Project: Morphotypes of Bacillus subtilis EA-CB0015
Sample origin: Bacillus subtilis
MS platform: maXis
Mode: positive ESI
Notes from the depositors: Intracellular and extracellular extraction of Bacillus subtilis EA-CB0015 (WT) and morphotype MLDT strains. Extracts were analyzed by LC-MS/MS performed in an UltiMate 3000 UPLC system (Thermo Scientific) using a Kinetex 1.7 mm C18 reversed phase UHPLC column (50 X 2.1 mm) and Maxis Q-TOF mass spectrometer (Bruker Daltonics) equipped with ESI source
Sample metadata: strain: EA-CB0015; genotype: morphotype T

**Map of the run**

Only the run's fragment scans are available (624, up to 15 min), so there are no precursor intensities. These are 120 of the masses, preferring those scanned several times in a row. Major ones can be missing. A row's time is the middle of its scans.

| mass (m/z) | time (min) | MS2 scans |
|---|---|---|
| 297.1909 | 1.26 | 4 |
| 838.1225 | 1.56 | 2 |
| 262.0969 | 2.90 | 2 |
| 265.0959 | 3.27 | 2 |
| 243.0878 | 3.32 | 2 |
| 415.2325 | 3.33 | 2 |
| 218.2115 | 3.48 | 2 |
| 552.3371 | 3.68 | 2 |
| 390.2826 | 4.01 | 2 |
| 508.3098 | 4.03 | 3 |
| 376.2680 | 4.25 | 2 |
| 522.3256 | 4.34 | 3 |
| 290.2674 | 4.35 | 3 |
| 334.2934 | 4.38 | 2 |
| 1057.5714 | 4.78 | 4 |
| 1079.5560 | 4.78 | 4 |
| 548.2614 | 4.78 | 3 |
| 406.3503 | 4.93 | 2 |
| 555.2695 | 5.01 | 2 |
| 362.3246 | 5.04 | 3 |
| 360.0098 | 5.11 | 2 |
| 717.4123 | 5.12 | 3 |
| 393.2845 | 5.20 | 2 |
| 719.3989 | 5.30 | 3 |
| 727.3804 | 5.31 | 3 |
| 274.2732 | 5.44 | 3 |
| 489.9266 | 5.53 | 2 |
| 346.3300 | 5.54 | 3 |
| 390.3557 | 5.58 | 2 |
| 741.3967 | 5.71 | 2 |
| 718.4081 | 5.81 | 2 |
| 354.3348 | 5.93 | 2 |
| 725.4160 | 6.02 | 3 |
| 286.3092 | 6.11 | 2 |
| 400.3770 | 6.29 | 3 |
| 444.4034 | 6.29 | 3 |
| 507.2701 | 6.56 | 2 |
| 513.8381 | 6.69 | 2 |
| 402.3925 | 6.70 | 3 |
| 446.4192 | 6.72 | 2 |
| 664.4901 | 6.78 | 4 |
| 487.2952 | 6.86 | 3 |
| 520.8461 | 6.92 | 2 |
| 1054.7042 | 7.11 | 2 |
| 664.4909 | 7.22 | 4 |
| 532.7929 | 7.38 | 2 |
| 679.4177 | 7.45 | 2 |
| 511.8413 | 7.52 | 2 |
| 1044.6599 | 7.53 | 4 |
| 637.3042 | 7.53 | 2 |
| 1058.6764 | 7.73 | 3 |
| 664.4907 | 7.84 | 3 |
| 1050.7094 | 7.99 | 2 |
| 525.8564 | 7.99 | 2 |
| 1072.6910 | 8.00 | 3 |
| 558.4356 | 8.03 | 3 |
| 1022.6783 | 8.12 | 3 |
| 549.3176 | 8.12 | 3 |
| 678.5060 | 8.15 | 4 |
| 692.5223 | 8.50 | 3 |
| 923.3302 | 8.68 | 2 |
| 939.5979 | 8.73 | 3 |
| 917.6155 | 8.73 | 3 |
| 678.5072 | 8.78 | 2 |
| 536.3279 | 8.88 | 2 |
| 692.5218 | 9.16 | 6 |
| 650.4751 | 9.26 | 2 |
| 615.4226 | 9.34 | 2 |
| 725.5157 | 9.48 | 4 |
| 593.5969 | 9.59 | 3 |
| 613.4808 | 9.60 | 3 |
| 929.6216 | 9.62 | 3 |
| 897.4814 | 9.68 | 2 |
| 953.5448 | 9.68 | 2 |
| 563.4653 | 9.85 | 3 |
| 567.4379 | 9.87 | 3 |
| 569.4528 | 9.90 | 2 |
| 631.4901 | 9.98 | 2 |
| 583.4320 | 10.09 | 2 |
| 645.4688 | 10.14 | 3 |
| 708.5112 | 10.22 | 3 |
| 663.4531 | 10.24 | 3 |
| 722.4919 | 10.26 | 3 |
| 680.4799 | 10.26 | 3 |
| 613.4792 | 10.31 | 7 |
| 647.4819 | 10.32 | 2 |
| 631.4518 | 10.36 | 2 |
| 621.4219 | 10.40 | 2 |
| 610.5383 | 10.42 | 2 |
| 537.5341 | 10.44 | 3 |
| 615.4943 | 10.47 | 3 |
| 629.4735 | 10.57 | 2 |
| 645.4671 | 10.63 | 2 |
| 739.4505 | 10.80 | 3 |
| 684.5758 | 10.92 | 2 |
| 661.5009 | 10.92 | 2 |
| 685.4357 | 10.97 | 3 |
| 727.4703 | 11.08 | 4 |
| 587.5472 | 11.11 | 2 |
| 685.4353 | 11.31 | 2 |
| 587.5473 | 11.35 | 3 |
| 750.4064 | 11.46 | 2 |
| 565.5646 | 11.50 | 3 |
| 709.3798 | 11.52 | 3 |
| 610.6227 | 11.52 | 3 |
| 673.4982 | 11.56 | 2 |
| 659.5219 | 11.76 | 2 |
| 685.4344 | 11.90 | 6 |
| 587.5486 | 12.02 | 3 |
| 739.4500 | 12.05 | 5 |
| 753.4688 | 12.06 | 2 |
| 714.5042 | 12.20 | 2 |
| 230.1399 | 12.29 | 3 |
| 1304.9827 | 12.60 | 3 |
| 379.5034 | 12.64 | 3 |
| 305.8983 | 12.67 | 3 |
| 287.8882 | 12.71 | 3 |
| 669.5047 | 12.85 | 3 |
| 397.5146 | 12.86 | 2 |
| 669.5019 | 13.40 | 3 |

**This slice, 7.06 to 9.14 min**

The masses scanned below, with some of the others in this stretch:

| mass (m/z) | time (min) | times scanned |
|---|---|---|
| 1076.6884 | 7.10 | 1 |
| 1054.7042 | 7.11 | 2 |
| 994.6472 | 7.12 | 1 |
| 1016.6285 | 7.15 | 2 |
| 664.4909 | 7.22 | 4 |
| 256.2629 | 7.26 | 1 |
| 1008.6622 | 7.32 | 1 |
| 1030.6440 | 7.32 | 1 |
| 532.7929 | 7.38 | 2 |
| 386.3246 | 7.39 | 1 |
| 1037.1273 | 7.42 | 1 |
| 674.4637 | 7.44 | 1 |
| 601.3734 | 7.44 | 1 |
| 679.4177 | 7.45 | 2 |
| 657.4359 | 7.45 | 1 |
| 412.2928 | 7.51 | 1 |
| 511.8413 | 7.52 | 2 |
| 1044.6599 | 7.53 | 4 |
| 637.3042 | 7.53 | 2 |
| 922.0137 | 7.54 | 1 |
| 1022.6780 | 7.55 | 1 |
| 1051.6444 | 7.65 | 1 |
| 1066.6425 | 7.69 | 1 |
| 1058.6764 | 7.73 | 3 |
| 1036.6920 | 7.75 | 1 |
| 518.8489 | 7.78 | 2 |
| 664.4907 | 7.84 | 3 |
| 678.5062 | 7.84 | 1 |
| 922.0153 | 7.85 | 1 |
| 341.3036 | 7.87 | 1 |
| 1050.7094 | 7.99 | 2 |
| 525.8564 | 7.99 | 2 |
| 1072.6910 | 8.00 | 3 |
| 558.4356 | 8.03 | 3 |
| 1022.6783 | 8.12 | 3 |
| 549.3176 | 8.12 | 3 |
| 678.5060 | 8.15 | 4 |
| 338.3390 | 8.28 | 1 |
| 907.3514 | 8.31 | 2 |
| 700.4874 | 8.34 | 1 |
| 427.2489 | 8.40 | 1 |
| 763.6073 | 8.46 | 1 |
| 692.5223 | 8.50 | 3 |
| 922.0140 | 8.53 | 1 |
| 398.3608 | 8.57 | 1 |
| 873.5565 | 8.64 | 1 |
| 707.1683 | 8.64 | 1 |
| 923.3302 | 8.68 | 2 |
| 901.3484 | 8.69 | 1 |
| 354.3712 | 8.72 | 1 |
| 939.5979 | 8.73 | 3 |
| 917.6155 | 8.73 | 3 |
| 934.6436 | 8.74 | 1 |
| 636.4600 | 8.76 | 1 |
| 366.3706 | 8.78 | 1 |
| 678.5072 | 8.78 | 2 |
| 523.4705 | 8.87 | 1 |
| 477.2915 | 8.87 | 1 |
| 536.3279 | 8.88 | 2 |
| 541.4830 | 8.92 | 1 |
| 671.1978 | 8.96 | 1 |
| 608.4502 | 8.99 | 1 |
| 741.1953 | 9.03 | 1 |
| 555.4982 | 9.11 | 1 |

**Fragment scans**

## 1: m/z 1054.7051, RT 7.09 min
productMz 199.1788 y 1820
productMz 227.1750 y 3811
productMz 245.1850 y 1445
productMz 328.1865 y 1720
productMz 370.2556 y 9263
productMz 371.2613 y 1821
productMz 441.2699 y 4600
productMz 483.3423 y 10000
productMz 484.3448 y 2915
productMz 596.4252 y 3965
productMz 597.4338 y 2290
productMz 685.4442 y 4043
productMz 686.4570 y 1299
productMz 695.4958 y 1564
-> Likely formula C53H95N7O14 ([M+H]+, ion C53H96N7O14+). Estimated probability 0.98. Class: Carboxylic acids and derivatives.
Peak formulas, by exact mass:
  227.1750: C12H23N2O2+
Possible structures for C53H95N7O14 [M+H]+ (probability):
  Gageostatin B, CCC(C)CC(C)CCCCCC(O)CC(=O)NC(CCC(=O)O)C(=O)NC(CC(C)C)C(=O)NC(CC(C)C)C(=O)NC(C(=O)NC(CC(=O)O)C(=O)NC(CC(C)C)C(=O)NC(CC(C)C)C(=O)O)C(C)C (10%)
  CCC(C)CCCCCCCCC(O)CC(=O)NC(CCC(=O)O)C(=O)NC(CC(C)C)C(=O)NC(CC(C)C)C(=O)NC(C(=O)NC(CC(=O)O)C(=O)NC(CC(C)C)C(=O)NC(CC(C)C)C(=O)O)C(C)C (9%)
  CC(C)CCCCCCCCCC(O)CC(=O)NC(CCC(=O)O)C(=O)NC(CC(C)C)C(=O)NC(CC(C)C)C(=O)NC(C(=O)NC(CC(=O)O)C(=O)NC(CC(C)C)C(=O)NC(CC(C)C)C(=O)O)C(C)C (8%)
  not listed (73%)

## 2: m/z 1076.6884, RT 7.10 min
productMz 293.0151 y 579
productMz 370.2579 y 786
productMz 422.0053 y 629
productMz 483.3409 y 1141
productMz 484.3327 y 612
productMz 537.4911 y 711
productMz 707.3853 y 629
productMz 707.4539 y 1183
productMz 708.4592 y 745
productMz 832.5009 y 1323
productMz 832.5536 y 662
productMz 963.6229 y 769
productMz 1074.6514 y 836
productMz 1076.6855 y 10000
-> Elutes with scan 1, and together they fit one molecule, C53H95N7O14, as [M+H]+ there and [M+Na]+ here. [M+Na]+ of C53H95N7O14; a weak lead is CCC(C)CCCCCCCCC(O)CC(=O)NC(CCC(=O)O)C(=O)NC(CC(C)C)C(=O)NC(CC(C)C)C(=O)NC(C(=O)NC(CC(=O)O)C(=O)NC(CC(C)C)C(=O)NC(CC(C)C)C(=O)O)C(C)C or something close to it. Estimated probability 0.51. Class: Carboxylic acids and derivatives. Another ion of the same compound would help confirm this.

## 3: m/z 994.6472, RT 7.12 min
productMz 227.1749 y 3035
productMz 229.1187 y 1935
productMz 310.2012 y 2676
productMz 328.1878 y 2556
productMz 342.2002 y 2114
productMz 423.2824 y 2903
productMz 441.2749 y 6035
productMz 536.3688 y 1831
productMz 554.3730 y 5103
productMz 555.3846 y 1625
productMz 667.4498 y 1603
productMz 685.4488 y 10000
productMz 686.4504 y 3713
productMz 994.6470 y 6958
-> [M+H]+ of C50H87N7O13; a weak lead is Lipopeptide NO, CC(C)CCCCCCC1CC(=O)NC(CCC(=O)O)C(=O)NC(CC(C)C)C(=O)NC(CC(C)C)C(=O)NC(C(C)C)C(=O)NC(CC(=O)O)C(=O)NC(CC(C)C)C(=O)NC(CC(C)C)C(=O)O1 or something close to it. Estimated probability 0.52. Class: Peptidomimetics.
Peak formulas, by exact mass:
  994.6470: C50H88N7O13+ precursor
  227.1749: C12H23N2O2+
Possible structures for C50H87N7O13 [M+H]+ (probability):
  Lipopeptide NO, CC(C)CCCCCCC1CC(=O)NC(CCC(=O)O)C(=O)NC(CC(C)C)C(=O)NC(CC(C)C)C(=O)NC(C(C)C)C(=O)NC(CC(=O)O)C(=O)NC(CC(C)C)C(=O)NC(CC(C)C)C(=O)O1 (7%)
  CCCCCCCCCC1CC(=O)NC(CCC(=O)O)C(=O)NC(CC(C)C)C(=O)NC(CC(C)C)C(=O)NC(C(C)C)C(=O)NC(CC(=O)O)C(=O)NC(CC(C)C)C(=O)NC(CC(C)C)C(=O)O1 (3%)
  not listed (90%)

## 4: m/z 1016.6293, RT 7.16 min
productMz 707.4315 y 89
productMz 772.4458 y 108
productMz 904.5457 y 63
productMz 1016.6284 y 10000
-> Appears at about the same time as scan 3, and the two masses fit one molecule, C50H87N7O13, as [M+H]+ there and [M+Na]+ here. [M+Na]+ of C50H87N7O13; a weak lead is Lipopeptide NO, CC(C)CCCCCCC1CC(=O)NC(CCC(=O)O)C(=O)NC(CC(C)C)C(=O)NC(CC(C)C)C(=O)NC(C(C)C)C(=O)NC(CC(=O)O)C(=O)NC(CC(C)C)C(=O)NC(CC(C)C)C(=O)O1 or something close to it. Estimated probability 0.52. Class: Peptidomimetics. Another ion of the same compound would help confirm this.

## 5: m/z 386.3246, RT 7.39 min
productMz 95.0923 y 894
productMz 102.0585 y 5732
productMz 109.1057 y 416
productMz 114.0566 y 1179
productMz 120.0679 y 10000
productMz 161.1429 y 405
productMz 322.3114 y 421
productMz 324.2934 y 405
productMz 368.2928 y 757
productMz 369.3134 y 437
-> Composition C22H44NO4+; not identified further. Much of the strong signal is not assigned to this ion.

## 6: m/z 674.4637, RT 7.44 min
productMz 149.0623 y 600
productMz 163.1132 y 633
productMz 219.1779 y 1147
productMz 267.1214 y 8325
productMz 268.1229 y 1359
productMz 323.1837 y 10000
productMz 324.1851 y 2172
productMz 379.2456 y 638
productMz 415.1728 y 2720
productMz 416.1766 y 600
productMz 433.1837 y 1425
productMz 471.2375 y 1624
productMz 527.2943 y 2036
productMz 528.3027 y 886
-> Likely CC(C)(C)c1cc(CCC(=O)OCC(CO)(CO)COC(=O)CCc2cc(C(C)(C)C)c(O)c(C(C)(C)C)c2)cc(C(C)(C)C)c1O (C39H60O8, [M+NH4]+). This scan alone may not settle the call. Estimated probability 0.73.
Peak formulas, by exact mass:
  433.1837: C23H29O8+
  379.2456: C22H35O5+
  323.1837: C18H27O5+
  267.1214: C14H19O5+
  163.1132: C11H15O+
Possible structures for C39H60O8 [M+NH4]+ (probability):
  CC(C)(C)c1cc(CCC(=O)OCC(CO)(CO)COC(=O)CCc2cc(C(C)(C)C)c(O)c(C(C)(C)C)c2)cc(C(C)(C)C)c1O (73%)
  not listed (27%)

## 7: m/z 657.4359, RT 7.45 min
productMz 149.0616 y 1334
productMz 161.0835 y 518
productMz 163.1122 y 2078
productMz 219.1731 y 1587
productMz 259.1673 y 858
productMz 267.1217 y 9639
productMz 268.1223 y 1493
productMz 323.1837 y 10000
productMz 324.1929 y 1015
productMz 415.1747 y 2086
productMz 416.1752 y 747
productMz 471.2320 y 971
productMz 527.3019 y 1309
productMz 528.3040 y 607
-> Appears at about the same time as scan 6, and together they fit one molecule, C39H60O8, as [M+NH4]+ there and [M+H]+ here. Tentatively CC(C)(C)c1cc(CCC(=O)OCC(CO)(CO)COC(=O)CCc2cc(C(C)(C)C)c(O)c(C(C)(C)C)c2)cc(C(C)(C)C)c1O (C39H60O8, [M+H]+). Estimated probability 0.64. Class: Benzene and substituted derivatives.
Peak formulas, by exact mass:
  527.3019: C31H43O7+
  415.1747: C23H27O7+
  323.1837: C18H27O5+
  267.1217: C14H19O5+
  219.1731: C15H23O+
  163.1122: C11H15O+
  149.0616: C9H9O2+
Possible structures for C39H60O8 [M+H]+ (probability):
  CC(C)(C)c1cc(CCC(=O)OCC(CO)(CO)COC(=O)CCc2cc(C(C)(C)C)c(O)c(C(C)(C)C)c2)cc(C(C)(C)C)c1O (64%)
  CC(C)(C)c1cc(CCC(=O)OCC(C)(COC(=O)CCc2cc(C(C)(C)C)c(O)c(C(C)(C)C)c2)C(O)O)cc(C(C)(C)C)c1O (7%)
  not listed (29%)

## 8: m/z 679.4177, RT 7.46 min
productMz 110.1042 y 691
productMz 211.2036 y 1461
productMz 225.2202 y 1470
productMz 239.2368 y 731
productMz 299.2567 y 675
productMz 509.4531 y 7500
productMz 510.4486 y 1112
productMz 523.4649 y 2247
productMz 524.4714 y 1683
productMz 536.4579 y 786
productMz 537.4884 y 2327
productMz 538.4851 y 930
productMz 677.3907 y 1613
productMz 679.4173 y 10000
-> Appears at about the same time as scan 6, and the two masses fit one molecule, C39H60O8, as [M+NH4]+ there and [M+Na]+ here. That would make the ion C39H60NaO8+.

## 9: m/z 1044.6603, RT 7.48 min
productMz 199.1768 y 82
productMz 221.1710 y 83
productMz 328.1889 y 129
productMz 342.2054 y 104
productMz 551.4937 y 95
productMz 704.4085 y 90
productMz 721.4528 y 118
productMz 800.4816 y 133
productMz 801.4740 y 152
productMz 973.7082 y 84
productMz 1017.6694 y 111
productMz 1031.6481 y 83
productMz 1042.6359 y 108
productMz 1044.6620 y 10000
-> [M+Na]+ of C52H91N7O13; a weak lead is Surfactin B, CC(C)CCCCCCCCC1CC(=O)NC(CCC(=O)O)C(=O)NC(CC(C)C)C(=O)NC(CC(C)C)C(=O)NC(C(C)C)C(=O)NC(CC(=O)O)C(=O)NC(CC(C)C)C(=O)NC(CC(C)C)C(=O)O1 or something close to it. Estimated probability 0.53. Class: Peptidomimetics. This scan alone may not settle the call.
Peak formulas, by exact mass:
  1044.6620: C52H91N7NaO13+ precursor
  221.1710: C7H21N6O2+

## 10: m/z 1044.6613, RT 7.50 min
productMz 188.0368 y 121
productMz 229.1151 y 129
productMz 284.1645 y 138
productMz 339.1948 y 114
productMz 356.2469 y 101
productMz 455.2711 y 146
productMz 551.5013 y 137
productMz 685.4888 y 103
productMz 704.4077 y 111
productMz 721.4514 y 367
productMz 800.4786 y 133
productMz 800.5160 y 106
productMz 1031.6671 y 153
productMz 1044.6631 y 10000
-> [M+Na]+ of C52H91N7O13; a weak lead is Surfactin B, CC(C)CCCCCCCCC1CC(=O)NC(CCC(=O)O)C(=O)NC(CC(C)C)C(=O)NC(CC(C)C)C(=O)NC(C(C)C)C(=O)NC(CC(=O)O)C(=O)NC(CC(C)C)C(=O)NC(CC(C)C)C(=O)O1 or something close to it. Estimated probability 0.55. Class: Peptidomimetics. This scan alone may not settle the call.

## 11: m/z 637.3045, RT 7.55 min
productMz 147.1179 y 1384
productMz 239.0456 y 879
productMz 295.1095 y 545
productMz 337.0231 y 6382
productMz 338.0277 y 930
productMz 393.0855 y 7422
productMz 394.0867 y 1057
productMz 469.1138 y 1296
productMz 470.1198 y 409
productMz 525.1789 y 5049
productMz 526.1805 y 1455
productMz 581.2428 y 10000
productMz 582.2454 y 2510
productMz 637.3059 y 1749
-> Ion formula probably C33H51O8P2+. Estimated probability 0.58.
Peak formulas, by exact mass:
  637.3059: C33H51O8P2+ precursor
  581.2428: C29H43O8P2+ (loss of C4H8)
  525.1789: C25H35O8P2+
  393.0855: C15H23O8P2+
  147.1179: C11H15+
Possible structures for C33H50O8P2 [M+H]+ (probability):
  CC(C)(C)c1ccc(OP2(=O)OCC3(CO2)COP(=O)(Oc2ccc(C(C)(C)C)cc2C(C)(C)C)OC3)c(C(C)(C)C)c1 (47%)
  not listed (53%)

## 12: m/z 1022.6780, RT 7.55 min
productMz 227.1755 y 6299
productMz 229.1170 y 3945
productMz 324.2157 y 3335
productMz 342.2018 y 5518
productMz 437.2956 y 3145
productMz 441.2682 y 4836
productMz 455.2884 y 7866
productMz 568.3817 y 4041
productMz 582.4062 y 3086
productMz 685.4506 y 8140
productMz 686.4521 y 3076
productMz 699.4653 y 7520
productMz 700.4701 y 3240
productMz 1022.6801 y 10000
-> Appears at about the same time as scan 9, and together they fit one molecule, C52H91N7O13, as [M+Na]+ there and [M+H]+ here. Surfactin B, CC(C)CCCCCCCCC1CC(=O)NC(CCC(=O)O)C(=O)NC(CC(C)C)C(=O)NC(CC(C)C)C(=O)NC(C(C)C)C(=O)NC(CC(=O)O)C(=O)NC(CC(C)C)C(=O)NC(CC(C)C)C(=O)O1 or a close isomer (C52H91N7O13, [M+H]+). Estimated probability 0.91. Class: Peptidomimetics.
Peak formulas, by exact mass:
  1022.6801: C52H92N7O13+ precursor
  227.1755: C12H23N2O2+
Possible structures for C52H91N7O13 [M+H]+ (probability):
  Surfactin B, CC(C)CCCCCCCCC1CC(=O)NC(CCC(=O)O)C(=O)NC(CC(C)C)C(=O)NC(CC(C)C)C(=O)NC(C(C)C)C(=O)NC(CC(=O)O)C(=O)NC(CC(C)C)C(=O)NC(CC(C)C)C(=O)O1 (9%)
  CCC(C)C1NC(=O)C(CC(C)C)NC(=O)C(CC(=O)O)NC(=O)C(C(C)C)NC(=O)C(CC(C)C)NC(=O)C(CC(C)C)NC(=O)C(CCC(=O)O)NC(=O)CC(CCCCCCCCC(C)C)OC1=O (7%)
  CCC(C)CCCCCCCC1CC(=O)NC(CCC(=O)O)C(=O)NC(CC(C)C)C(=O)NC(CC(C)C)C(=O)NC(C(C)C)C(=O)NC(CC(=O)O)C(=O)NC(CC(C)C)C(=O)NC(CC(C)C)C(=O)O1 (5%)
  not listed (79%)

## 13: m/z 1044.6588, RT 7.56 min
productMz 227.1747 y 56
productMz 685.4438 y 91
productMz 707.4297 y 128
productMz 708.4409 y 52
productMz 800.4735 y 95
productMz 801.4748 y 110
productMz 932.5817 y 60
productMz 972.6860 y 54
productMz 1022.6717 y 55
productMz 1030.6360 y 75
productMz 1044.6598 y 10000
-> Appears at about the same time as scan 12, and the two masses fit one molecule, C52H91N7O13, as [M+H]+ there and [M+Na]+ here. Likely Surfactin B, CC(C)CCCCCCCCC1CC(=O)NC(CCC(=O)O)C(=O)NC(CC(C)C)C(=O)NC(CC(C)C)C(=O)NC(C(C)C)C(=O)NC(CC(=O)O)C(=O)NC(CC(C)C)C(=O)NC(CC(C)C)C(=O)O1 or a close isomer (C52H91N7O13, [M+Na]+). Estimated probability 0.74. Class: Peptidomimetics.
Peak formulas, by exact mass:
  1044.6598: C52H91N7NaO13+ precursor
  1030.6360: C51H89N7NaO13+ (loss of CH2)
Possible structures for C52H91N7O13 [M+Na]+ (probability):
  Surfactin B, CC(C)CCCCCCCCC1CC(=O)NC(CCC(=O)O)C(=O)NC(CC(C)C)C(=O)NC(CC(C)C)C(=O)NC(C(C)C)C(=O)NC(CC(=O)O)C(=O)NC(CC(C)C)C(=O)NC(CC(C)C)C(=O)O1 (46%)
  Surfactin, CCCCCCCCCCCC1CC(=O)NC(CCC(=O)O)C(=O)NC(CC(C)C)C(=O)NC(CC(C)C)C(=O)NC(C(C)C)C(=O)NC(CC(=O)O)C(=O)NC(CC(C)C)C(=O)NC(CC(C)C)C(=O)O1 (4%)
  not listed (50%)

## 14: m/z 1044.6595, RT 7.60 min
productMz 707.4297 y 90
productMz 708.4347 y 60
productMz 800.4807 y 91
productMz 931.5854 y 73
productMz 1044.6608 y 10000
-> Comes out with scan 12, and together they fit one molecule, C52H91N7O13, as [M+H]+ there and [M+Na]+ here. [M+Na]+ of C52H91N7O13; a weak lead is Surfactin B, CC(C)CCCCCCCCC1CC(=O)NC(CCC(=O)O)C(=O)NC(CC(C)C)C(=O)NC(CC(C)C)C(=O)NC(C(C)C)C(=O)NC(CC(=O)O)C(=O)NC(CC(C)C)C(=O)NC(CC(C)C)C(=O)O1 or something close to it. Estimated probability 0.54. Class: Peptidomimetics. This scan alone may not settle the call.

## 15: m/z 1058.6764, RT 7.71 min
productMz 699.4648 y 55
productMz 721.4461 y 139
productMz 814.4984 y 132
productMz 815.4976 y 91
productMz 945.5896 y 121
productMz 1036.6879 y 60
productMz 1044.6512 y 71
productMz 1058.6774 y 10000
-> [M+Na]+ of C53H93N7O13; a weak lead is Surfactin C, CC(C)CCCCCCCCCC1CC(O)=NC(CCC(=O)O)C(O)=NC(CC(C)C)C(O)=NC(CC(C)C)C(O)=NC(C(C)C)C(O)=NC(CC(=O)O)C(O)=NC(CC(C)C)C(O)=NC(CC(C)C)C(=O)O1 or something close to it. Estimated probability 0.65. Class: Peptidomimetics. This scan alone may not settle the call.
Peak formulas, by exact mass:
  1058.6774: C53H93N7NaO13+ precursor
  1044.6512: C52H91N7NaO13+ (loss of CH2)

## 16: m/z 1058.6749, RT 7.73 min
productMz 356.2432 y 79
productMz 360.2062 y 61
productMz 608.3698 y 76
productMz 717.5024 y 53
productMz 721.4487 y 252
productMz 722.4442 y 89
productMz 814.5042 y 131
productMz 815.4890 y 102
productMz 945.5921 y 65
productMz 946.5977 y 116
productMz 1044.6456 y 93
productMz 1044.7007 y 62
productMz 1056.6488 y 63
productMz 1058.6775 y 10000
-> Likely formula C53H93N7O13 ([M+Na]+, ion C53H93N7NaO13+). Estimated probability 0.79. Class: Peptidomimetics. This scan alone may not settle the call.

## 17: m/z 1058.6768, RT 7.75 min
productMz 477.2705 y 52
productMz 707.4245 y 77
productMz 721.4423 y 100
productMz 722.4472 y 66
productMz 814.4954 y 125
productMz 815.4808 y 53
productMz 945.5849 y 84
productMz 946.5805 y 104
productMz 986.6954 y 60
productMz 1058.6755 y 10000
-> Composition C53H93N7NaO13+; not identified further. Estimated probability 0.95. Class: Peptidomimetics. This scan alone may not settle the call.
Possible structures for C53H93N7O13 [M+Na]+ (probability):
  Surfactin C, CC(C)CCCCCCCCCC1CC(O)=NC(CCC(=O)O)C(O)=NC(CC(C)C)C(O)=NC(CC(C)C)C(O)=NC(C(C)C)C(O)=NC(CC(=O)O)C(O)=NC(CC(C)C)C(O)=NC(CC(C)C)C(=O)O1 (14%)
  CCCCCCCCCCCCC1CC(=O)NC(CCC(=O)O)C(=O)NC(CC(C)C)C(=O)NC(CC(C)C)C(=O)NC(C(C)C)C(=O)NC(CC(=O)O)C(=O)NC(CC(C)C)C(=O)NC(CC(C)C)C(=O)O1 (3%)
  Gageopeptin A, CCC(C)CC(C)CCCCCCCCC1CC(=O)NC(CCC(=O)O)C(=O)NC(C(C)C)C(=O)NC(CC(C)C)C(=O)NC(C)C(=O)NC(CC(=O)O)C(=O)NC(CC(C)C)C(=O)NC(CC(C)C)C(=O)O1 (3%)
  Pumilacidin B, CC(C)CCCCCCCCCC1CC(=O)NC(CCC(=O)O)C(=O)NC(CC(C)C)C(=O)NC(CC(C)C)C(=O)NC(CC(C)C)C(=O)NC(CC(=O)O)C(=O)NC(CC(C)C)C(=O)NC(C(C)C)C(=O)O1 (3%)
  not listed (77%)

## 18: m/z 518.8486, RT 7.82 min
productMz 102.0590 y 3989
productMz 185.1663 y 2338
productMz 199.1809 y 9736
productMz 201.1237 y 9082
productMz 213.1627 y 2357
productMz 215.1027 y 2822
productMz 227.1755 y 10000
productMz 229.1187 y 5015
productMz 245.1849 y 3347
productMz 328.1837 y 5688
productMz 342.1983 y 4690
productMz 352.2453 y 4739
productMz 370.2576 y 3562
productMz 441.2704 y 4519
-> Formula: undetermined. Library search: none.

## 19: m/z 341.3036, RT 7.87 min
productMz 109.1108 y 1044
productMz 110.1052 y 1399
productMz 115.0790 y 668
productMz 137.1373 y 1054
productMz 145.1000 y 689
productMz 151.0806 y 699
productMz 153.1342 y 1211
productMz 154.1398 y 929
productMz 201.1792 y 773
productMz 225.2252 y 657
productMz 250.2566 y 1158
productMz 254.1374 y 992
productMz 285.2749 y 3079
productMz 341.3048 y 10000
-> Ion formula probably C21H41O3+. This scan alone may not settle the call.

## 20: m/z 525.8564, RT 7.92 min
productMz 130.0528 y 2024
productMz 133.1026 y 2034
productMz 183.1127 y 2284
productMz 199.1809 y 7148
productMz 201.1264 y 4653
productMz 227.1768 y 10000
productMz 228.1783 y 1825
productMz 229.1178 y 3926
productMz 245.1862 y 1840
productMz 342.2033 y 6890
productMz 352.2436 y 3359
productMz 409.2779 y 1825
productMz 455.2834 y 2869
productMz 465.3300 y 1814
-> Low-mass fragments fit 133.1026 C10H13+. Formula: undetermined. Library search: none.

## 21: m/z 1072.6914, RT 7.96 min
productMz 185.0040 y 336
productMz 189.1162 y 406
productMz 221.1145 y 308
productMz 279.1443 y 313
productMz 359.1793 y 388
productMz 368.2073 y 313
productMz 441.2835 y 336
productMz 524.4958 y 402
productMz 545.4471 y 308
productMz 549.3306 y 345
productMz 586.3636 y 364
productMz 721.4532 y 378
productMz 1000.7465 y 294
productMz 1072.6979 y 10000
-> Likely formula C54H95N7O13 ([M+Na]+, ion C54H95N7NaO13+). This scan alone may not settle the call. Estimated probability 0.74.

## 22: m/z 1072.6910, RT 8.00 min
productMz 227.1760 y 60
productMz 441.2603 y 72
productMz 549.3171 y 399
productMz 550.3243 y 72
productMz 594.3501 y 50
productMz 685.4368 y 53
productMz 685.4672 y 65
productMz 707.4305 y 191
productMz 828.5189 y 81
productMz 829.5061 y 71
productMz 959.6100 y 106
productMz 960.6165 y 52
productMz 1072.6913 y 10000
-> Ion formula probably C54H95N7NaO13+. Estimated probability 0.50.

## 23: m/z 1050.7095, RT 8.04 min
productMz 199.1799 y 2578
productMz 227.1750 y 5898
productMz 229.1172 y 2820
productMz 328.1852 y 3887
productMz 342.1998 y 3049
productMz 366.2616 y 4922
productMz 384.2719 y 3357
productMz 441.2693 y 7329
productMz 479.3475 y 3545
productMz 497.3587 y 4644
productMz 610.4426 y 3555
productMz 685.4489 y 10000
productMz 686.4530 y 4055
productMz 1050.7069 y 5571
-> Comes out with scan 21, and the two masses fit one molecule, C54H95N7O13, as [M+Na]+ there and [M+H]+ here. Surfactin D, CC(C)CCCCCCCCCCC1CC(=O)NC(CCC(=O)O)C(=O)NC(CC(C)C)C(=O)NC(CC(C)C)C(=O)NC(C(C)C)C(=O)NC(CC(=O)O)C(=O)NC(CC(C)C)C(=O)NC(CC(C)C)C(=O)O1 or a close isomer (C54H95N7O13, [M+H]+). Estimated probability 0.91. Class: Peptidomimetics.
Peak formulas, by exact mass:
  1050.7069: C54H96N7O13+ precursor
  227.1750: C12H23N2O2+
Possible structures for C54H95N7O13 [M+H]+ (probability):
  Surfactin D, CC(C)CCCCCCCCCCC1CC(=O)NC(CCC(=O)O)C(=O)NC(CC(C)C)C(=O)NC(CC(C)C)C(=O)NC(C(C)C)C(=O)NC(CC(=O)O)C(=O)NC(CC(C)C)C(=O)NC(CC(C)C)C(=O)O1 (5%)
  CCCCCCCCCCCCCC1CC(=O)NC(CCC(=O)O)C(=O)NC(CC(C)C)C(=O)NC(CC(C)C)C(=O)NC(C(C)C)C(=O)NC(CC(=O)O)C(=O)NC(CC(C)C)C(=O)NC(CC(C)C)C(=O)O1 (in silico) (4%)
  CCCC1NC(=O)C(CCC(=O)O)NC(=O)CC(CCCCCCCCCCCC(C)C)OC(=O)C(C(C)C)NC(=O)C(CC(C)C)NC(=O)C(CC(=O)O)NC(=O)C(CC(C)C)NC(=O)C(CC(C)C)NC1=O (4%)
  not listed (87%)

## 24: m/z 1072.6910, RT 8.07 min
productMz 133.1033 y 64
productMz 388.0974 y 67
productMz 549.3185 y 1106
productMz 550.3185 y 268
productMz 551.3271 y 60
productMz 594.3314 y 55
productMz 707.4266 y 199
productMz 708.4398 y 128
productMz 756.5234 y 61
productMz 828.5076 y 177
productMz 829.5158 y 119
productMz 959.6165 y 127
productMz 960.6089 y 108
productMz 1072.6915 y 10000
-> Elutes with scan 23, and the two masses fit one molecule, C54H95N7O13, as [M+H]+ there and [M+Na]+ here. The ion is then C54H95N7NaO13+.

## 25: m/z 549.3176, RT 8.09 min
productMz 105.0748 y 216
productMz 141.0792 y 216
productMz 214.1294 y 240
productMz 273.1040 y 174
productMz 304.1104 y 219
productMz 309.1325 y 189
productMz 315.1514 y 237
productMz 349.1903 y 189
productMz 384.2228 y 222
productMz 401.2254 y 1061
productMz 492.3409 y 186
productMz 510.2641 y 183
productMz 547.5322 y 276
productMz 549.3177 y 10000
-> Ion formula probably C32H46NaO6+. Another ion of the same compound would help confirm this.

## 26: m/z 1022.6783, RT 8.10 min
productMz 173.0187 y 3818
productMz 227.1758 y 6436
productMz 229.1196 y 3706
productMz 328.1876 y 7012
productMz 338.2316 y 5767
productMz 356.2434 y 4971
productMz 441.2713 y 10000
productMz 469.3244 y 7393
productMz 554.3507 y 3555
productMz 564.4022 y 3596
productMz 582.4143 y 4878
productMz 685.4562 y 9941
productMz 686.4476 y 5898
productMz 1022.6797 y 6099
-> Likely formula C52H91N7O13 ([M+H]+, ion C52H92N7O13+). Estimated probability 0.92. Class: Peptidomimetics. This scan alone may not settle the call.
Peak formulas, by exact mass:
  1022.6797: C52H92N7O13+ precursor
  227.1758: C12H23N2O2+
Possible structures for C52H91N7O13 [M+H]+ (probability):
  Surfactin B, CC(C)CCCCCCCCC1CC(=O)NC(CCC(=O)O)C(=O)NC(CC(C)C)C(=O)NC(CC(C)C)C(=O)NC(C(C)C)C(=O)NC(CC(=O)O)C(=O)NC(CC(C)C)C(=O)NC(CC(C)C)C(=O)O1 (18%)
  Surfactin, CCCCCCCCCCCC1CC(=O)NC(CCC(=O)O)C(=O)NC(CC(C)C)C(=O)NC(CC(C)C)C(=O)NC(C(C)C)C(=O)NC(CC(=O)O)C(=O)NC(CC(C)C)C(=O)NC(CC(C)C)C(=O)O1 (14%)
  CCC(C)C1NC(=O)C(CC(C)C)NC(=O)C(CC(=O)O)NC(=O)C(C(C)C)NC(=O)C(CC(C)C)NC(=O)C(CC(C)C)NC(=O)C(CCC(=O)O)NC(=O)CC(CCCCCCCCC(C)C)OC1=O (9%)
  CCC(C)CCCCCCCC1CC(=O)NC(CCC(=O)O)C(=O)NC(CC(C)C)C(=O)NC(CC(C)C)C(=O)NC(C(C)C)C(=O)NC(CC(=O)O)C(=O)NC(CC(C)C)C(=O)NC(CC(C)C)C(=O)O1 (4%)
  CC(C)CCCCCCCCCC1CC(=O)NC(CC(=O)O)C(=O)NC(CC(C)C)C(=O)NC(CC(C)C)C(=O)NC(C(C)C)C(=O)NC(C(C)C)C(=O)NC(CCC(=O)O)C(=O)NC(CC(C)C)C(=O)O1 (3%)
  not listed (52%)

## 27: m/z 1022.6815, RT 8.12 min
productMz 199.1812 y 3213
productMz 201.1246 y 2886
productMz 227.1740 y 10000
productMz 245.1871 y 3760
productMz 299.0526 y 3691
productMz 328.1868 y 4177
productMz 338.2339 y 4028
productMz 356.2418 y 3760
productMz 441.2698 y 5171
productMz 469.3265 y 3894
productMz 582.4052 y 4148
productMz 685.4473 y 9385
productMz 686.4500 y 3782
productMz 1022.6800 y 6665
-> Likely formula C52H91N7O13 ([M+H]+, ion C52H92N7O13+). Estimated probability 0.88. Class: Peptidomimetics.
Peak formulas, by exact mass:
  1022.6800: C52H92N7O13+ precursor
  245.1871: C12H25N2O3+
  201.1246: C9H17N2O3+
  199.1812: C11H23N2O+
Possible structures for C52H91N7O13 [M+H]+ (probability):
  CCC(C)C1NC(=O)C(CC(C)C)NC(=O)C(CC(=O)O)NC(=O)C(C(C)C)NC(=O)C(CC(C)C)NC(=O)C(CC(C)C)NC(=O)C(CCC(=O)O)NC(=O)CC(CCCCCCCCC(C)C)OC1=O (8%)
  Surfactin B, CC(C)CCCCCCCCC1CC(=O)NC(CCC(=O)O)C(=O)NC(CC(C)C)C(=O)NC(CC(C)C)C(=O)NC(C(C)C)C(=O)NC(CC(=O)O)C(=O)NC(CC(C)C)C(=O)NC(CC(C)C)C(=O)O1 (7%)
  Surfactin, CCCCCCCCCCCC1CC(=O)NC(CCC(=O)O)C(=O)NC(CC(C)C)C(=O)NC(CC(C)C)C(=O)NC(C(C)C)C(=O)NC(CC(=O)O)C(=O)NC(CC(C)C)C(=O)NC(CC(C)C)C(=O)O1 (4%)
  not listed (81%)

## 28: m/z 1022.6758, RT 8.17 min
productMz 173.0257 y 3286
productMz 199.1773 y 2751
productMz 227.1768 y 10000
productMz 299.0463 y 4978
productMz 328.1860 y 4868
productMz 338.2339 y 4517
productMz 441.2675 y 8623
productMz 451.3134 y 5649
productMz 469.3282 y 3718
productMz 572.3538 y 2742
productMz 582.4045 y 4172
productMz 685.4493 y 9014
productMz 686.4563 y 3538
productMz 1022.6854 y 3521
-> Likely formula C52H91N7O13 ([M+H]+, ion C52H92N7O13+). Estimated probability 0.99. Class: Peptidomimetics.
Peak formulas, by exact mass:
  1022.6854: C52H92N7O13+ precursor
  227.1768: C12H23N2O2+
Possible structures for C52H91N7O13 [M+H]+ (probability):
  Surfactin B, CC(C)CCCCCCCCC1CC(=O)NC(CCC(=O)O)C(=O)NC(CC(C)C)C(=O)NC(CC(C)C)C(=O)NC(C(C)C)C(=O)NC(CC(=O)O)C(=O)NC(CC(C)C)C(=O)NC(CC(C)C)C(=O)O1 (20%)
  Surfactin, CCCCCCCCCCCC1CC(=O)NC(CCC(=O)O)C(=O)NC(CC(C)C)C(=O)NC(CC(C)C)C(=O)NC(C(C)C)C(=O)NC(CC(=O)O)C(=O)NC(CC(C)C)C(=O)NC(CC(C)C)C(=O)O1 (16%)
  CCC(C)C1NC(=O)C(CC(C)C)NC(=O)C(CC(=O)O)NC(=O)C(C(C)C)NC(=O)C(CC(C)C)NC(=O)C(CC(C)C)NC(=O)C(CCC(=O)O)NC(=O)CC(CCCCCCCCC(C)C)OC1=O (10%)
  CCC(C)CCCCCCCC1CC(=O)NC(CCC(=O)O)C(=O)NC(CC(C)C)C(=O)NC(CC(C)C)C(=O)NC(C(C)C)C(=O)NC(CC(=O)O)C(=O)NC(CC(C)C)C(=O)NC(CC(C)C)C(=O)O1 (4%)
  CC(C)CCCCCCCCCC1CC(=O)NC(CC(=O)O)C(=O)NC(CC(C)C)C(=O)NC(CC(C)C)C(=O)NC(C(C)C)C(=O)NC(C(C)C)C(=O)NC(CCC(=O)O)C(=O)NC(CC(C)C)C(=O)O1 (4%)
  not listed (46%)

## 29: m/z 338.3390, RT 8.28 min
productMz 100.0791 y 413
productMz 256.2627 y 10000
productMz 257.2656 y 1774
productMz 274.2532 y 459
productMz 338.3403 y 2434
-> [M+H]+ of C22H43NO; a weak lead is N-cyclohexylhexadecanamide, CCCCCCCCCCCCCCCC(=O)NC1CCCCC1 or something close to it. This scan alone may not settle the call. Estimated probability 0.67.
Peak formulas, by exact mass:
  338.3403: C22H44NO+ precursor
  256.2627: C16H34NO+ (loss of C6H10)

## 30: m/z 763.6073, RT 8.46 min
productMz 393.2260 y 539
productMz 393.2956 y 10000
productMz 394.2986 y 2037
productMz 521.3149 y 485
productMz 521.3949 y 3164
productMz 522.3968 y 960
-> [2M+Na]+ of C22H42O4; a weak lead is Di(2-ethylhexyl) adipate, CCCCC(CC)COC(=O)CCCCC(=O)OCC(CC)CCCC or something close to it. Another ion of the same compound would help confirm this. Estimated probability 0.58.
Peak formulas, by exact mass:
  393.2956: C22H42NaO4+

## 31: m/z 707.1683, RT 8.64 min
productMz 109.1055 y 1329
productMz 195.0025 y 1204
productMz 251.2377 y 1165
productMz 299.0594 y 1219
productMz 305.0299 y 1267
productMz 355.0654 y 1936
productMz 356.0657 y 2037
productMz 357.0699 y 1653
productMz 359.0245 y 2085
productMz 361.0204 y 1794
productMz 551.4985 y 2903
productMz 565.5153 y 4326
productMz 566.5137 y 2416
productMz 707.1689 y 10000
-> Likely siloxane background ion. This scan alone may not settle the call. Estimated probability 0.93.

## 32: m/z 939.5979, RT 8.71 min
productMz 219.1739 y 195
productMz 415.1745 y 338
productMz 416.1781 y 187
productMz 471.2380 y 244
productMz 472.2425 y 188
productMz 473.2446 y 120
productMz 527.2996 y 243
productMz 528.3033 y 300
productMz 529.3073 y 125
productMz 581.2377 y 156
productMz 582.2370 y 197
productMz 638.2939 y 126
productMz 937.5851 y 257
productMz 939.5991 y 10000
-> Ion formula probably C56H84NaO10+. Estimated probability 0.57.
Possible structures for C56H84O10 [M+Na]+ (probability):
  CC(C)(C)c1cc(CCC(=O)OCC(CO)(COC(=O)CCc2cc(C(C)(C)C)c(O)c(C(C)(C)C)c2)COC(=O)CCc2cc(C(C)(C)C)c(O)c(C(C)(C)C)c2)cc(C(C)(C)C)c1O (38%)
  not listed (62%)

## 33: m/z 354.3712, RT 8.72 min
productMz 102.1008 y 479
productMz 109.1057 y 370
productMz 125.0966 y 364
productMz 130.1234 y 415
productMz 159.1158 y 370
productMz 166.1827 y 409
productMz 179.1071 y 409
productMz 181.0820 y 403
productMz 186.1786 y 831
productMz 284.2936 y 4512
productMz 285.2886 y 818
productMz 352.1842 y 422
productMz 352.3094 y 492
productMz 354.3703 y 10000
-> Candidate ion formulas, none certain: C23H48NO+ 0.16. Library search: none.

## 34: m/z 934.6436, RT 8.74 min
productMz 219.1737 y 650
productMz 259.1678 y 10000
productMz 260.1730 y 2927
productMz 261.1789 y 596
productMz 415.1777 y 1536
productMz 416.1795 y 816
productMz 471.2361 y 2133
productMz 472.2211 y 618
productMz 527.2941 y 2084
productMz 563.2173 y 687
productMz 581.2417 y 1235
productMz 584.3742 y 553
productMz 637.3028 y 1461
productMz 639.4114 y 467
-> Likely CC(C)(C)c1cc(CCC(=O)OCC(CO)(COC(=O)CCc2cc(C(C)(C)C)c(O)c(C(C)(C)C)c2)COC(=O)CCc2cc(C(C)(C)C)c(O)c(C(C)(C)C)c2)cc(C(C)(C)C)c1O (C56H84O10, [M+NH4]+). This scan alone may not settle the call. Estimated probability 0.70.
Peak formulas, by exact mass:
  639.4114: C35H59O10+
  637.3028: C36H45O10+
  584.3742: C38H50NO4+
  581.2417: C32H37O10+
  472.2211: C22H34NO10+
  415.1777: C23H27O7+
  259.1678: C17H23O2+
  219.1737: C15H23O+ from *Cc1cc(C(C)(C)C)c(O)c(C(C)(C)C)c1
Possible structures for C56H84O10 [M+NH4]+ (probability):
  CC(C)(C)c1cc(CCC(=O)OCC(CO)(COC(=O)CCc2cc(C(C)(C)C)c(O)c(C(C)(C)C)c2)COC(=O)CCc2cc(C(C)(C)C)c(O)c(C(C)(C)C)c2)cc(C(C)(C)C)c1O (70%)
  not listed (30%)

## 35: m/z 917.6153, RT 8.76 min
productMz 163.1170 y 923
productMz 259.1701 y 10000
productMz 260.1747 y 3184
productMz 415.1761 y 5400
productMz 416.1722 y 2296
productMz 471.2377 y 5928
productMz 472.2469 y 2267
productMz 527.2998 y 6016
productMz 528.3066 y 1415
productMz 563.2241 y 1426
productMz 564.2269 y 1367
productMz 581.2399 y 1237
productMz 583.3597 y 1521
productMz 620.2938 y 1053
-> Comes out with scan 34, and together they fit one molecule, C56H84O10, as [M+NH4]+ there and [M+H]+ here. Likely CC(C)(C)c1cc(CCC(=O)OCC(CO)(COC(=O)CCc2cc(C(C)(C)C)c(O)c(C(C)(C)C)c2)COC(=O)CCc2cc(C(C)(C)C)c(O)c(C(C)(C)C)c2)cc(C(C)(C)C)c1O (C56H84O10, [M+H]+). Estimated probability 0.71.
Peak formulas, by exact mass:
  583.3597: C35H51O7+
  581.2399: C32H37O10+
  563.2241: C32H35O9+
  527.2998: C31H43O7+
  471.2377: C27H35O7+
  415.1761: C23H27O7+
  259.1701: C17H23O2+
Possible structures for C56H84O10 [M+H]+ (probability):
  CC(C)(C)c1cc(CCC(=O)OCC(CO)(COC(=O)CCc2cc(C(C)(C)C)c(O)c(C(C)(C)C)c2)COC(=O)CCc2cc(C(C)(C)C)c(O)c(C(C)(C)C)c2)cc(C(C)(C)C)c1O (71%)
  not listed (29%)

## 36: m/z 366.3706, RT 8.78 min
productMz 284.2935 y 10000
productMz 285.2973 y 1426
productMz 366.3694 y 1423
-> Likely N-cyclohexyloctadecanamide, CCCCCCCCCCCCCCCCCC(=O)NC1CCCCC1 or a close isomer (C24H47NO, [M+H]+). This scan alone may not settle the call. Estimated probability 0.73.
Peak formulas, by exact mass:
  284.2935: C18H38NO+ (loss of C6H10)

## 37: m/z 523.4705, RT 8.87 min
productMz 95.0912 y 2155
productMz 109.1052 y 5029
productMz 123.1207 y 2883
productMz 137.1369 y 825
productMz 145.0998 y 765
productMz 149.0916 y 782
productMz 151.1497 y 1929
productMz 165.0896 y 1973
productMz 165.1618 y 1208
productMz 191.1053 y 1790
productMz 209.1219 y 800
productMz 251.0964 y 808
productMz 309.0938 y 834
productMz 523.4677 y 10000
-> Low-mass fragments fit 151.1497 C11H19+, 149.0916 C5H13N2O3+. Formula: undetermined. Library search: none.

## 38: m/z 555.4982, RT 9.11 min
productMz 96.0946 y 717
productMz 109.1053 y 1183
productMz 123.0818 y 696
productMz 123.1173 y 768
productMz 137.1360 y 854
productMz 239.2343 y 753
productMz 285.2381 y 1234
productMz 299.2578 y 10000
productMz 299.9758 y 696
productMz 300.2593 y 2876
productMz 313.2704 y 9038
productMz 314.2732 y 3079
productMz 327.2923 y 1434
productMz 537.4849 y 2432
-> Low-mass fragments fit 123.1173 C9H15+, 123.0818 C8H11O+. Formula: undetermined. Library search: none.

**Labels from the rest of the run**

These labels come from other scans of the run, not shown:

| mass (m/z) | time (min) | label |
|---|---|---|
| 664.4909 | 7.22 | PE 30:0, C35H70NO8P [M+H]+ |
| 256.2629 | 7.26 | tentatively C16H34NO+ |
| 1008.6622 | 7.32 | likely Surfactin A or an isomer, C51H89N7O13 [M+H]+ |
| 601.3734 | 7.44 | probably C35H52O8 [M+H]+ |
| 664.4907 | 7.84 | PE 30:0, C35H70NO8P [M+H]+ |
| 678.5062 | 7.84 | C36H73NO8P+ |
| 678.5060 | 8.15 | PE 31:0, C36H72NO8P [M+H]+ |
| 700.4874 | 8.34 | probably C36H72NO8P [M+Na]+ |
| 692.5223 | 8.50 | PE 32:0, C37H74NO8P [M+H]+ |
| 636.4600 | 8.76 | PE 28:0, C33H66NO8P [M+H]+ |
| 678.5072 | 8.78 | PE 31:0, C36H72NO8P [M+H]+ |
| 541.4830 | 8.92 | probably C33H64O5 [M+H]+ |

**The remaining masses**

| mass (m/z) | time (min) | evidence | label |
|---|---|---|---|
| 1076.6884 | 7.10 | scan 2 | tentatively CCC(C)CCCCCCCCC(O)CC(=O)NC(CCC(=O)O)C(=O)NC(CC(C)C)C(=O)NC(CC(C)C)C(=O)NC(C(=O)NC(CC(=O)O)C(=O)NC(CC(C)C)C(=O)NC(CC(C)C)C(=O)O)C(C)C or an isomer, C53H95N7O14 [M+Na]+ |
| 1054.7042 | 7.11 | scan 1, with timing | probably [M+H]+ of the molecule that gives 1076.6884 (C53H95N7O14) |
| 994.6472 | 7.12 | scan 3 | tentatively Lipopeptide NO or an isomer, C50H87N7O13 [M+H]+ |
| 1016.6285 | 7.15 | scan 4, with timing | probably [M+Na]+ of the molecule that gives 994.6472 (tentatively Lipopeptide NO or an isomer) |
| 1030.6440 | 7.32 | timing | probably [M+Na]+ of the molecule that gives 1008.6622 (likely Surfactin A or an isomer) |
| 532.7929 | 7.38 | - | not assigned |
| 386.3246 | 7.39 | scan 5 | probably C22H44NO4+ (the spectrum may be mixed) |
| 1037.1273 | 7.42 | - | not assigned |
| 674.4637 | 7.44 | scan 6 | likely CC(C)(C)c1cc(CCC(=O)OCC(CO)(CO)COC(=O)CCc2cc(C(C)(C)C)c(O)c(C(C)(C)C)c2)cc(C(C)(C)C)c1O, C39H60O8 [M+NH4]+, usually a lab contaminant |
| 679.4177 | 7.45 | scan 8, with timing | probably [M+Na]+ of the molecule that gives 674.4637 (C39H60O8), usually a lab contaminant |
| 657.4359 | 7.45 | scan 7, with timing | probably [M+H]+ of the molecule that gives 674.4637 (C39H60O8), usually a lab contaminant |
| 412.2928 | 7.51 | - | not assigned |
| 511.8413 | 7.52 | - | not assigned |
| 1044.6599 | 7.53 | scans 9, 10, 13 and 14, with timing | probably [M+Na]+ of the molecule that gives 1022.6780 (Surfactin B or an isomer) |
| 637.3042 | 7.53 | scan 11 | tentatively C33H51O8P2+ |
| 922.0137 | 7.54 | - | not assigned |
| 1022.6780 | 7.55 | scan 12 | Surfactin B or an isomer, C52H91N7O13 [M+H]+ |
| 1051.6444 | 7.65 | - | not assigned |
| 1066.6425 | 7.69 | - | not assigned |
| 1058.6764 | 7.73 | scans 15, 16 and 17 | tentatively Surfactin C or an isomer, C53H93N7O13 [M+Na]+ |
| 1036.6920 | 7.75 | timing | probably [M+H]+ of the molecule that gives 1058.6764 (tentatively Surfactin C or an isomer) |
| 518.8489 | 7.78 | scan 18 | not assigned |
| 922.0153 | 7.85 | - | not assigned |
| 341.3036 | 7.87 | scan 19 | tentatively C21H41O3+ |
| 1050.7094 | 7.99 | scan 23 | Surfactin D or an isomer, C54H95N7O13 [M+H]+ |
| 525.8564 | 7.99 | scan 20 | not assigned |
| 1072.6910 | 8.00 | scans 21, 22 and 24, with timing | probably [M+Na]+ of the molecule that gives 1050.7094 (Surfactin D or an isomer) |
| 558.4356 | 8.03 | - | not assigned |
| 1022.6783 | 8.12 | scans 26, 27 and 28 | probably C52H91N7O13 [M+H]+ |
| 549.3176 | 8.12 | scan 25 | tentatively C32H46NaO6+ |
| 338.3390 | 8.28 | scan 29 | tentatively N-cyclohexylhexadecanamide or an isomer, C22H43NO [M+H]+, usually a lab contaminant |
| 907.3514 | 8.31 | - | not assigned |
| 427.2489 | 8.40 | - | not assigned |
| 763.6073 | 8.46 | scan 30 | tentatively Di(2-ethylhexyl) adipate or an isomer, C22H42O4 [2M+Na]+, usually a lab contaminant |
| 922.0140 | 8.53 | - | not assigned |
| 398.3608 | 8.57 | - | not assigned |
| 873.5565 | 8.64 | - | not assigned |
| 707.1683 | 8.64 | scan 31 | probably a siloxane background ion |
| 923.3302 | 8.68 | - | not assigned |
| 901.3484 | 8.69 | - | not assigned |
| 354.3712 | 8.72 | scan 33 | not assigned |
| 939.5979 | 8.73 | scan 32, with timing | probably [M+Na]+ of the molecule that gives 917.6155 (C56H84O10), usually a lab contaminant |
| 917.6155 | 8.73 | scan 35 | likely CC(C)(C)c1cc(CCC(=O)OCC(CO)(COC(=O)CCc2cc(C(C)(C)C)c(O)c(C(C)(C)C)c2)COC(=O)CCc2cc(C(C)(C)C)c(O)c(C(C)(C)C)c2)cc(C(C)(C)C)c1O, C56H84O10 [M+H]+, usually a lab contaminant |
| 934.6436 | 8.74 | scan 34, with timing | probably [M+NH4]+ of the molecule that gives 917.6155 (C56H84O10), usually a lab contaminant |
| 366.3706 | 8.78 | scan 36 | likely N-cyclohexyloctadecanamide or an isomer, C24H47NO [M+H]+, usually a lab contaminant |
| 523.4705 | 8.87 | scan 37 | not assigned |
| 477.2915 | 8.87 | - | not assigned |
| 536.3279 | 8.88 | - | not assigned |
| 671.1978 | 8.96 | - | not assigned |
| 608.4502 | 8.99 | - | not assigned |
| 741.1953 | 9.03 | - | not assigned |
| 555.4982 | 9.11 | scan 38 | not assigned |

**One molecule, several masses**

- At 7.10 min, 2 masses probably come from one molecule, tentatively CCC(C)CCCCCCCCC(O)CC(=O)NC(CCC(=O)O)C(=O)NC(CC(C)C)C(=O)NC(CC(C)C)C(=O)NC(C(=O)NC(CC(=O)O)C(=O)NC(CC(C)C)C(=O)NC(CC(C)C)C(=O)O)C(C)C or an isomer (C53H95N7O14): 1076.6884 [M+Na]+ and 1054.7042 [M+H]+.
- At 7.12 min, 2 masses probably come from one molecule, tentatively Lipopeptide NO or an isomer (C50H87N7O13): 994.6472 [M+H]+ and 1016.6285 [M+Na]+.
- At 7.32 min, 2 masses probably come from one molecule, likely Surfactin A or an isomer (C51H89N7O13): 1008.6622 [M+H]+ and 1030.6440 [M+Na]+.
- At 7.44 min, 3 masses probably come from one molecule, likely CC(C)(C)c1cc(CCC(=O)OCC(CO)(CO)COC(=O)CCc2cc(C(C)(C)C)c(O)c(C(C)(C)C)c2)cc(C(C)(C)C)c1O (C39H60O8), usually a lab contaminant: 674.4637 [M+NH4]+, 657.4359 [M+H]+ and 679.4177 [M+Na]+.
- At 7.55 min, 2 masses probably come from one molecule, Surfactin B or an isomer (C52H91N7O13): 1022.6780 [M+H]+ and 1044.6599 [M+Na]+.
- At 7.73 min, 2 masses probably come from one molecule, tentatively Surfactin C or an isomer (C53H93N7O13): 1058.6764 [M+Na]+ and 1036.6920 [M+H]+.
- At 7.99 min, 2 masses probably come from one molecule, Surfactin D or an isomer (C54H95N7O13): 1050.7094 [M+H]+ and 1072.6910 [M+Na]+.
- At 8.73 min, 3 masses probably come from one molecule, likely CC(C)(C)c1cc(CCC(=O)OCC(CO)(COC(=O)CCc2cc(C(C)(C)C)c(O)c(C(C)(C)C)c2)COC(=O)CCc2cc(C(C)(C)C)c(O)c(C(C)(C)C)c2)cc(C(C)(C)C)c1O (C56H84O10), usually a lab contaminant: 917.6155 [M+H]+, 939.5979 [M+Na]+ and 934.6436 [M+NH4]+.